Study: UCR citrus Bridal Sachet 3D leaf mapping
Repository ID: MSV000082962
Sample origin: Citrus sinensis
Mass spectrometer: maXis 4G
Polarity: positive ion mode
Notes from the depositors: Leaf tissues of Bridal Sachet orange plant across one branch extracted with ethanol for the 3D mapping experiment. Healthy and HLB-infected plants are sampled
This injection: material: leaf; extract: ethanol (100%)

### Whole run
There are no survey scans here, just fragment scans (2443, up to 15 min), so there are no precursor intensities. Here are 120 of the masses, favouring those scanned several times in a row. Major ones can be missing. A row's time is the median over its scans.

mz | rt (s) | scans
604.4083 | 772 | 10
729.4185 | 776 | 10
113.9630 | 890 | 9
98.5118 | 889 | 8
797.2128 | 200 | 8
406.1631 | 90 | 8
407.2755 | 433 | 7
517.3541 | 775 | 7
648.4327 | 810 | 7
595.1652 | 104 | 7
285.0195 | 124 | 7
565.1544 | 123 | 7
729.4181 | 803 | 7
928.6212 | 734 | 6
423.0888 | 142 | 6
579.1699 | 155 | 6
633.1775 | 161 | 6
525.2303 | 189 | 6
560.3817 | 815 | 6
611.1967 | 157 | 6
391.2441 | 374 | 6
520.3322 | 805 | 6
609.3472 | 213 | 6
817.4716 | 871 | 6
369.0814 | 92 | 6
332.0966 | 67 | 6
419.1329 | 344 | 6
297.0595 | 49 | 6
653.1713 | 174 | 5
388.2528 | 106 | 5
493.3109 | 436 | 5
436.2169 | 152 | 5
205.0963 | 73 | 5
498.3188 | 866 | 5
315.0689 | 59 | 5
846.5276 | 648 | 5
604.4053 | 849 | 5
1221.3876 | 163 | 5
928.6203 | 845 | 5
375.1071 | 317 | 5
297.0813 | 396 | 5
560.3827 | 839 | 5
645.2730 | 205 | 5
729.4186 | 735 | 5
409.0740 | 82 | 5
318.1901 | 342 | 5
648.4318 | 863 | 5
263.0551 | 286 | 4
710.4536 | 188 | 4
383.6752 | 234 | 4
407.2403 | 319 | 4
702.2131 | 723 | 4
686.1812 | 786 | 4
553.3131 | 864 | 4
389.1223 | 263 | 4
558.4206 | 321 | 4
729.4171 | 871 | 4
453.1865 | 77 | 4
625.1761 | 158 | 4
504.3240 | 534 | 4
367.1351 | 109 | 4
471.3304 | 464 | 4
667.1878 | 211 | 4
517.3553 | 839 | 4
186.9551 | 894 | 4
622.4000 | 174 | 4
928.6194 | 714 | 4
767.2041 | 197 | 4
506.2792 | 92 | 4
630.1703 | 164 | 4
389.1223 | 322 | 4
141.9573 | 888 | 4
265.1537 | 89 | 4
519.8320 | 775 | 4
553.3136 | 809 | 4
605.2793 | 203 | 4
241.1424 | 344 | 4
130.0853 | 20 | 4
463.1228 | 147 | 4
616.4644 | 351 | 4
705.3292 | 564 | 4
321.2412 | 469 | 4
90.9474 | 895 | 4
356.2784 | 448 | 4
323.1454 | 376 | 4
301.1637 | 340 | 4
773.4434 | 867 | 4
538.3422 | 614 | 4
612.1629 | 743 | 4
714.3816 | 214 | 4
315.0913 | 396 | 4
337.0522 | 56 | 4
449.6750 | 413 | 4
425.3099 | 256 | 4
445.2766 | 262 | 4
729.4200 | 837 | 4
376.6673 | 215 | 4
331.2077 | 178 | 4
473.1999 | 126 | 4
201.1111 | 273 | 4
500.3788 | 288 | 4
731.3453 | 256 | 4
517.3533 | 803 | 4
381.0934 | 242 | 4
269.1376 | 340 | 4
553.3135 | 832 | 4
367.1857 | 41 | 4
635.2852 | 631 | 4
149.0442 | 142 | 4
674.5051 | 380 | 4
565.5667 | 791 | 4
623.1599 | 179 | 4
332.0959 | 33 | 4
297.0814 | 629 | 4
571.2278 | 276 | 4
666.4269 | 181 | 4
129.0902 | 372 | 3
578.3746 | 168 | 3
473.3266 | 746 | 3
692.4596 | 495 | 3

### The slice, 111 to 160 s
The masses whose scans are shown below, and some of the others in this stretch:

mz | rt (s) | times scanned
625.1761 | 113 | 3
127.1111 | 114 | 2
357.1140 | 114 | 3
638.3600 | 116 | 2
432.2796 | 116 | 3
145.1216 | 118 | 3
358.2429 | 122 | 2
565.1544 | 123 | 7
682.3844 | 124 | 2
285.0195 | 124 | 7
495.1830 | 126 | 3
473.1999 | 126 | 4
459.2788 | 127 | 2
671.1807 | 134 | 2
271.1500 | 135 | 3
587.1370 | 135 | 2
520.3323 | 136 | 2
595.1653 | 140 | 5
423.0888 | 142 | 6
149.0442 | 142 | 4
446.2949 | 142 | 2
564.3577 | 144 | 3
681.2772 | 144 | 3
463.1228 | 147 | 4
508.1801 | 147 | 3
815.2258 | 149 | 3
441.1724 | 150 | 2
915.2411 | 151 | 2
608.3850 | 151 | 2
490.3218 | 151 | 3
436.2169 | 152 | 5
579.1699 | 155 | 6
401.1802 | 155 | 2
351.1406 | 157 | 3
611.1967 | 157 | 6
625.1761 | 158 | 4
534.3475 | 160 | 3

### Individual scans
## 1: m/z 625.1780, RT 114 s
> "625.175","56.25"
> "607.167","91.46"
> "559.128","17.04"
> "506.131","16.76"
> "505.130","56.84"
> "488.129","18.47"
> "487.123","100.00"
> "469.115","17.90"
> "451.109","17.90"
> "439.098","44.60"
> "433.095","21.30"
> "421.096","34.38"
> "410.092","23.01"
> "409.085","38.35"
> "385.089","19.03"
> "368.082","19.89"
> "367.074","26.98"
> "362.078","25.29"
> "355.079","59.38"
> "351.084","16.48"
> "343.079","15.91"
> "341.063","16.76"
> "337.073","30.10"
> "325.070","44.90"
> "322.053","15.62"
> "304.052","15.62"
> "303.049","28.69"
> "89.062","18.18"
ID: Composition C28H33O16+; not identified further.

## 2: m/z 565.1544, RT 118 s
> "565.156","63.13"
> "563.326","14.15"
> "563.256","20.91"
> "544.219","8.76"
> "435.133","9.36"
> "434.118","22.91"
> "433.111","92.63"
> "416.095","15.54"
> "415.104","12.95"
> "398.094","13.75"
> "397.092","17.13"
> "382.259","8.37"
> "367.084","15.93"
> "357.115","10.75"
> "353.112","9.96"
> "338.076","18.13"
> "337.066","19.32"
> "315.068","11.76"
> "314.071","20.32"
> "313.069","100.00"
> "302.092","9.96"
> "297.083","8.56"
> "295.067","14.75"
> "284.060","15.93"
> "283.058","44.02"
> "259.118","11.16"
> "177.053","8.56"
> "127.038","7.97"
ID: Ion C26H29O14+, likely [M+H]+ of C26H28O14; structure open.

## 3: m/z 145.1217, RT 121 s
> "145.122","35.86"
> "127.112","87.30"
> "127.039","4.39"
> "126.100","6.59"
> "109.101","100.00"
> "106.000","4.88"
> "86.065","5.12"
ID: Ion C8H17O2+, likely [M+H]+ of C8H16O2; structure open.
Chance of each structure for C8H16O2 [M+H]+:
  5-Hydroxy-4-octanone, CCCC(=O)C(O)CCC: 0.07
  2,5,6-trimethyloxan-2-ol, CC1CCC(C)(O)OC1C: 0.05
  something else: 0.88

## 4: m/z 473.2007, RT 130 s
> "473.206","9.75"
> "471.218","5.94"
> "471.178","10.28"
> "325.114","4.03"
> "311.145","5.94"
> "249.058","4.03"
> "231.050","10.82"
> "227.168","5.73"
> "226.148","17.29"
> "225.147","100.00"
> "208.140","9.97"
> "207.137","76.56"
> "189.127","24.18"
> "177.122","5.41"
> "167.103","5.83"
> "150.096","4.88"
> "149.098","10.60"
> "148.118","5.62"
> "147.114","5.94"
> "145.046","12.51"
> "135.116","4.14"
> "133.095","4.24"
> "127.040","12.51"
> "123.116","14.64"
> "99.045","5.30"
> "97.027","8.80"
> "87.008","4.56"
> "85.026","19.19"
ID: Ion C22H33O11+, likely [M+H]+ of C22H32O11; structure open.

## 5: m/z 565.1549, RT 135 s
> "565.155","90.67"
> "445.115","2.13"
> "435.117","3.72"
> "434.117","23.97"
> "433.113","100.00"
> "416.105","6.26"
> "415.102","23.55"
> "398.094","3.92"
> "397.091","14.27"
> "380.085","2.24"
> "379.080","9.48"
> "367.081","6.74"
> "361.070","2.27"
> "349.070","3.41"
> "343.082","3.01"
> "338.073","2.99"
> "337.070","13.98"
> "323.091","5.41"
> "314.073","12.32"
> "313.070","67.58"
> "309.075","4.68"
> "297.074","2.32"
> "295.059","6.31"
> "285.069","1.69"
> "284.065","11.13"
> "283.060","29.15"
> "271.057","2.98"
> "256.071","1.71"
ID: Composition C26H29O14+; not identified further. Likely class: Flavonoids.

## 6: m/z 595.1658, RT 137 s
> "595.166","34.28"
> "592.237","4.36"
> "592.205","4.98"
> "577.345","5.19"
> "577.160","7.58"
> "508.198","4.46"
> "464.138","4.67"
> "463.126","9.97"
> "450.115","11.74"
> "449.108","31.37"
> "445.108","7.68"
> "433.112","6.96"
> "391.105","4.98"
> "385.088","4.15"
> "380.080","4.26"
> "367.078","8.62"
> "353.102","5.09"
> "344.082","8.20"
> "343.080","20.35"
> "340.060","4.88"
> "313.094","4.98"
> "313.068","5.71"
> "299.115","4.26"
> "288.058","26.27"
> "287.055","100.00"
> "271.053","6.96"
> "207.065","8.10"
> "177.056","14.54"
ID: Composition C27H31O15+; not identified further.

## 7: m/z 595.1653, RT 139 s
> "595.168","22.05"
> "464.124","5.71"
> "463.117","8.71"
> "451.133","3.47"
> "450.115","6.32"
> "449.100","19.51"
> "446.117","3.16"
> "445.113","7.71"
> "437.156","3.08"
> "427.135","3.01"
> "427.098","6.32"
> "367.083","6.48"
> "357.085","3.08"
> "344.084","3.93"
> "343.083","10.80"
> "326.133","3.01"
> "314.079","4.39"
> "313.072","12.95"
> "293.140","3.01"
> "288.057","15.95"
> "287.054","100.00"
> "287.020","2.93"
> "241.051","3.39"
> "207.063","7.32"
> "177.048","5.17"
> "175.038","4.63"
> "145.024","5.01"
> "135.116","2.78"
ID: Composition C27H31O15+; not identified further.

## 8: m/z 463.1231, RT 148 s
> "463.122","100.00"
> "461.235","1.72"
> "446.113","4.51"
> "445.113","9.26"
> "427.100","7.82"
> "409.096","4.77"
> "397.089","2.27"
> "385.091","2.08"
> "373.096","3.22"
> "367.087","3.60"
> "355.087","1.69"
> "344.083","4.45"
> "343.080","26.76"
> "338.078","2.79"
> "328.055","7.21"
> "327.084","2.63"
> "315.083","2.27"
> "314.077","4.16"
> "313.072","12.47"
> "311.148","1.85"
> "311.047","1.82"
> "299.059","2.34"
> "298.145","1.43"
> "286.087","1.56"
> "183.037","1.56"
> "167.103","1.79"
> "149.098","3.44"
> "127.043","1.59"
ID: Composition C22H23O11+; not identified further. Likely class: Flavonoids.

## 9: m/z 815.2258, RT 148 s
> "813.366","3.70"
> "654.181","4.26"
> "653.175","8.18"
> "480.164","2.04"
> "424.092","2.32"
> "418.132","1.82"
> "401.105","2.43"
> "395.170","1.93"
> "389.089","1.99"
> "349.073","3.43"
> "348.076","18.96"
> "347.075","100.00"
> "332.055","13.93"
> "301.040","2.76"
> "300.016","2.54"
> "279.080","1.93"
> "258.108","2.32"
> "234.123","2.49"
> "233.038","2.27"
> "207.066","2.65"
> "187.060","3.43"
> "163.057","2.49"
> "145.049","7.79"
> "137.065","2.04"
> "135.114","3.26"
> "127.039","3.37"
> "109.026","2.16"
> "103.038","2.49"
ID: Ion C35H43O22+, likely [M+H]+ of C35H42O22; structure open.
Chance of each structure for C35H42O22 [M+H]+:
  COc1cc(-c2oc3c(OC)c(O)cc(O)c3c(=O)c2OC2OC(COC(=O)CC(C)(O)CC(=O)OC3OC(CO)C(O)C(O)C3O)C(O)C(O)C2O)ccc1O: 0.16
  something else: 0.84

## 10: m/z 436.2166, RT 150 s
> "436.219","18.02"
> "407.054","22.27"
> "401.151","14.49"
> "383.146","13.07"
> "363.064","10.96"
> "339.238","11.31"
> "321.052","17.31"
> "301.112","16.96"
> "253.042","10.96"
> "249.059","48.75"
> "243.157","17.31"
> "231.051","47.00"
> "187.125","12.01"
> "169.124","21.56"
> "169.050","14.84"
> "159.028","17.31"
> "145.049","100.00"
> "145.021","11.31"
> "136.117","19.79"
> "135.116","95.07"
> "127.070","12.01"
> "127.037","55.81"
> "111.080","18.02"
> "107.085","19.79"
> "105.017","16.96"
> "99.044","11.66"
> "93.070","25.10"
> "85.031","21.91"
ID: Composition C19H34NO10+; not identified further.

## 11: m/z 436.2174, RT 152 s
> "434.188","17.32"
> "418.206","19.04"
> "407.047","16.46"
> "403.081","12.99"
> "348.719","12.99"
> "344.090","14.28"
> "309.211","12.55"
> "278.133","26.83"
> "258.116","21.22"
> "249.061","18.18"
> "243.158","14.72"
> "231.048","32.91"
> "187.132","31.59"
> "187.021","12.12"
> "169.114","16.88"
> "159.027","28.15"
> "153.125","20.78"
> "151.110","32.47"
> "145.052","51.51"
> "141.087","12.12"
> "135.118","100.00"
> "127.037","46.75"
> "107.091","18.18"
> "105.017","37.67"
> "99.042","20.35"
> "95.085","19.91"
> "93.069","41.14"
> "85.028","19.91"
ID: Composition C19H34NO10+; not identified further.

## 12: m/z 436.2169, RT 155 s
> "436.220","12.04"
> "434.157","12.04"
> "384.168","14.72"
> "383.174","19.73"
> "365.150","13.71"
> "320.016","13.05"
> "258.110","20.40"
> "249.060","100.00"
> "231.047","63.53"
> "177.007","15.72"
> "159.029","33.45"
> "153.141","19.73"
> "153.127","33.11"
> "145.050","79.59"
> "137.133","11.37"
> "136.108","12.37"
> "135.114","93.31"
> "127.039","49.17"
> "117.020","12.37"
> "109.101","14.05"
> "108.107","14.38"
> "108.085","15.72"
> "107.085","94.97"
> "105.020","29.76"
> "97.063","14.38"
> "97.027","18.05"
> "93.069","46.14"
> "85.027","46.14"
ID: Composition C19H34NO10+; not identified further.

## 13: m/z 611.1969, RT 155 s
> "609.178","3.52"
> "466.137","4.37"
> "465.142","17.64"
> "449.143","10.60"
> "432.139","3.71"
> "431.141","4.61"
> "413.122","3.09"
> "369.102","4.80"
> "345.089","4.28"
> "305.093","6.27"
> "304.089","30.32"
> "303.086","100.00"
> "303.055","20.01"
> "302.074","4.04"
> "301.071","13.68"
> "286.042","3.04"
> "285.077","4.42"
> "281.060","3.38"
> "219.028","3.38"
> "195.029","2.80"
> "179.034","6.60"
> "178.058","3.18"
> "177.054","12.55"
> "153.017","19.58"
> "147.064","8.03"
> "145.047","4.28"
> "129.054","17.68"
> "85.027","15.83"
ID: [M+H]+ of C28H34O15: Neohesperidin, COc1ccc(C2CC(=O)c3c(O)cc(OC4OC(CO)C(O)C(O)C4OC4OC(C)C(O)C(O)C4O)cc3O2)cc1O, or an isomer much like it.

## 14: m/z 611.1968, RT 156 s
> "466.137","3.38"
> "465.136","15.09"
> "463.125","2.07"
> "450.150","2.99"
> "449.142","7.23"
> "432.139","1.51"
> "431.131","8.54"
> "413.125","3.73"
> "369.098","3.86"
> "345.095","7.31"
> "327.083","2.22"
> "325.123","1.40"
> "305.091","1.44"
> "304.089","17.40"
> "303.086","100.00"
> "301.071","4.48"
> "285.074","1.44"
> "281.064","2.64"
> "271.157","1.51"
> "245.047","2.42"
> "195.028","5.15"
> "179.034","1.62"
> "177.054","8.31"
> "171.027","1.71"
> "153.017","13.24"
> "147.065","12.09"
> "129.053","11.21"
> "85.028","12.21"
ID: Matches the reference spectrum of Hesperidin. Formula C28H34O15, ion [M+H]+, structure COc1ccc(C2CC(=O)c3c(O)cc(OC4OC(COC5OC(C)C(O)C(O)C5O)C(O)C(O)C4O)cc3O2)cc1O. Alternative with the same formula: Neohesperidin (COc1ccc(C2CC(=O)c3c(O)cc(OC4OC(CO)C(O)C(O)C4OC4OC(C)C(O)C(O)C4O)cc3O2)cc1O). Class: Flavonoids.

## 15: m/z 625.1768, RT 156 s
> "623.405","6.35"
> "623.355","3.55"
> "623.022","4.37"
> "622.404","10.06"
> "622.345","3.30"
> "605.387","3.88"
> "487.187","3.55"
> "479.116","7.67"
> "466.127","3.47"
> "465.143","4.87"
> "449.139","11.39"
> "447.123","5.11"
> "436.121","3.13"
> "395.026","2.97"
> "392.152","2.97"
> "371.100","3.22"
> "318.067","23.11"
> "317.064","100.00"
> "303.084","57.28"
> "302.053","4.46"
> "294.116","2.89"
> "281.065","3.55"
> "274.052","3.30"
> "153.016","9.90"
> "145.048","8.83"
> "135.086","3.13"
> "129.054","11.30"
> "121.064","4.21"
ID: Composition C28H33O16+; not identified further. Likely class: Flavonoids.

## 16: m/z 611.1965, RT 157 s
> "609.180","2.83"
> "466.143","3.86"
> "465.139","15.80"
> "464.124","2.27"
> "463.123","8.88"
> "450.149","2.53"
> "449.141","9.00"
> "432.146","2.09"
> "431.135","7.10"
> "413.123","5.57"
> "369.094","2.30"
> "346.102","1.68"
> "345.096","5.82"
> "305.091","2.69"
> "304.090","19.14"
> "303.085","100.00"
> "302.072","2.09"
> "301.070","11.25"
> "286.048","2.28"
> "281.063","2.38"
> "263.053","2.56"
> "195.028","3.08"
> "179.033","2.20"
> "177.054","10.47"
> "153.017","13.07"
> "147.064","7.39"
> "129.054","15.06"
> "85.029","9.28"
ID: Formula C28H34O15, ion [M+H]+. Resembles Hesperidin (COc1ccc(C2CC(=O)c3c(O)cc(OC4OC(COC5OC(C)C(O)C(O)C5O)C(O)C(O)C4O)cc3O2)cc1O) but not peak for peak; possibly an isomer. Alternative with the same formula: 7-[(2-O-alpha-L-Rhamnopyranosyl-beta-D-glucopyranosyl)oxy]-4',5-dihydroxy-3'-methoxyflavanone (COc1cc(C2CC(=O)c3c(O)cc(OC4OC(CO)C(O)C(O)C4OC4OC(C)C(O)C(O)C4O)cc3O2)ccc1O). Compound class: Phenylpropanoids and polyketides / Flavonoids.

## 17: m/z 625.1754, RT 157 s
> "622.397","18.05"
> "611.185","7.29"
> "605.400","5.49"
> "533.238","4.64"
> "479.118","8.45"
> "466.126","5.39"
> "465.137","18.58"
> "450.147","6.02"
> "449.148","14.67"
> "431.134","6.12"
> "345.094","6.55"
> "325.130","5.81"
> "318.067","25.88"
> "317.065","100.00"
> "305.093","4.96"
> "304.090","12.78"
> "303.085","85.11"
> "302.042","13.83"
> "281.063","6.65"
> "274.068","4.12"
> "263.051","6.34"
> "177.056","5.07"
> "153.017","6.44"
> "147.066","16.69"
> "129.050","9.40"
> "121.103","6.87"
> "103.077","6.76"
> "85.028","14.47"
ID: Composition C28H33O16+; not identified further. Likely class: Flavonoids.

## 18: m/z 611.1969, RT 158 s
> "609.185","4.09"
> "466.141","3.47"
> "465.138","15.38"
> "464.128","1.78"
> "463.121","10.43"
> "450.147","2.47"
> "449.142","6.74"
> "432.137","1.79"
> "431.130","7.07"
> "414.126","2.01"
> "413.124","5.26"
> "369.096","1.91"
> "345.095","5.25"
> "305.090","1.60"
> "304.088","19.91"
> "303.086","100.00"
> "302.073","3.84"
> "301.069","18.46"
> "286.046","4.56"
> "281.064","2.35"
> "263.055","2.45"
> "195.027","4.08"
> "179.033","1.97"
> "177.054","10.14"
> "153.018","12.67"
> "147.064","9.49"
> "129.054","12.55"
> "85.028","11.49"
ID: C28H34O15, [M+H]+: Hesperidin or an isomer (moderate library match). O=C1CC(c2ccc(OC)c(O)c2)Oc2cc(OC3OC(COC4OC(C)C(O)C(O)C4O)C(O)C(O)C3O)cc(O)c21 The spectrum does not separate it from Neohesperidin (COc1ccc(C2CC(=O)c3c(O)cc(OC4OC(CO)C(O)C(O)C4OC4OC(C)C(O)C(O)C4O)cc3O2)cc1O).

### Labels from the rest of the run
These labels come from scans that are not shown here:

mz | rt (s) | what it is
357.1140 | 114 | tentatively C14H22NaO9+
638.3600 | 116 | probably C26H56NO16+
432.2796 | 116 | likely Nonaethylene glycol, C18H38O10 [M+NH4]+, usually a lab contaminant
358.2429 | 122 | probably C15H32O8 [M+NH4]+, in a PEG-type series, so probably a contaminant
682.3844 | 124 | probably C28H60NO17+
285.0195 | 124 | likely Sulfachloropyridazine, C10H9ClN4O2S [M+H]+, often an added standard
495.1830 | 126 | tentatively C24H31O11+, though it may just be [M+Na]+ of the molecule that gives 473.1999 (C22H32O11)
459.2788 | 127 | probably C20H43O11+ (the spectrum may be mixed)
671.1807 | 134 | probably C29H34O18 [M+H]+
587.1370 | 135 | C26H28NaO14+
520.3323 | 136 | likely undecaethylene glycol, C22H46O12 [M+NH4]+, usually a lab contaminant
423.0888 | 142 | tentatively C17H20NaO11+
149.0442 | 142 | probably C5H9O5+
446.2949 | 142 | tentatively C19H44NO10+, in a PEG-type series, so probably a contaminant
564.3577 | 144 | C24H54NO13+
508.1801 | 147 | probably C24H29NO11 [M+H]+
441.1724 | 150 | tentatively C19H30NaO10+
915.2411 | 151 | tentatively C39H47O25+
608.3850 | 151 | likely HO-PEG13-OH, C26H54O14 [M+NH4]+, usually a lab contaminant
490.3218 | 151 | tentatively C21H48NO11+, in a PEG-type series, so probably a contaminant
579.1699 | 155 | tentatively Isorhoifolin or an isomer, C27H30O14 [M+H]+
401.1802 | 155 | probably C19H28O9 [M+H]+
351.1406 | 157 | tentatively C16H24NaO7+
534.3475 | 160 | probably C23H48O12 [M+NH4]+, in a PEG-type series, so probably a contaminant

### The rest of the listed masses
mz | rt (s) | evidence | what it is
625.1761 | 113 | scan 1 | C28H33O16+
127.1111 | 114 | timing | probably [M+H-H2O]+ of the molecule that gives 145.1216 (C8H16O2)
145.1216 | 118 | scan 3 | probably C8H16O2 [M+H]+
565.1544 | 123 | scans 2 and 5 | probably C26H28O14 [M+H]+
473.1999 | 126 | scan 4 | probably C22H32O11 [M+H]+
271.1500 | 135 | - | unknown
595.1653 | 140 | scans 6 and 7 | C27H31O15+
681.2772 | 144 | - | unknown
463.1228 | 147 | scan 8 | C22H23O11+
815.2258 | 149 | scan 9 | probably C35H42O22 [M+H]+
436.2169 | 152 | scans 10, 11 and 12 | C19H34NO10+
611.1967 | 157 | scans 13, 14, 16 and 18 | Neohesperidin or an isomer, C28H34O15 [M+H]+
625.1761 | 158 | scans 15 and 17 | C28H33O16+

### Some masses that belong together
- At 118 s, 2 masses probably come from one molecule, C8H16O2: 145.1216 [M+H]+ and 127.1111 [M+H-H2O]+.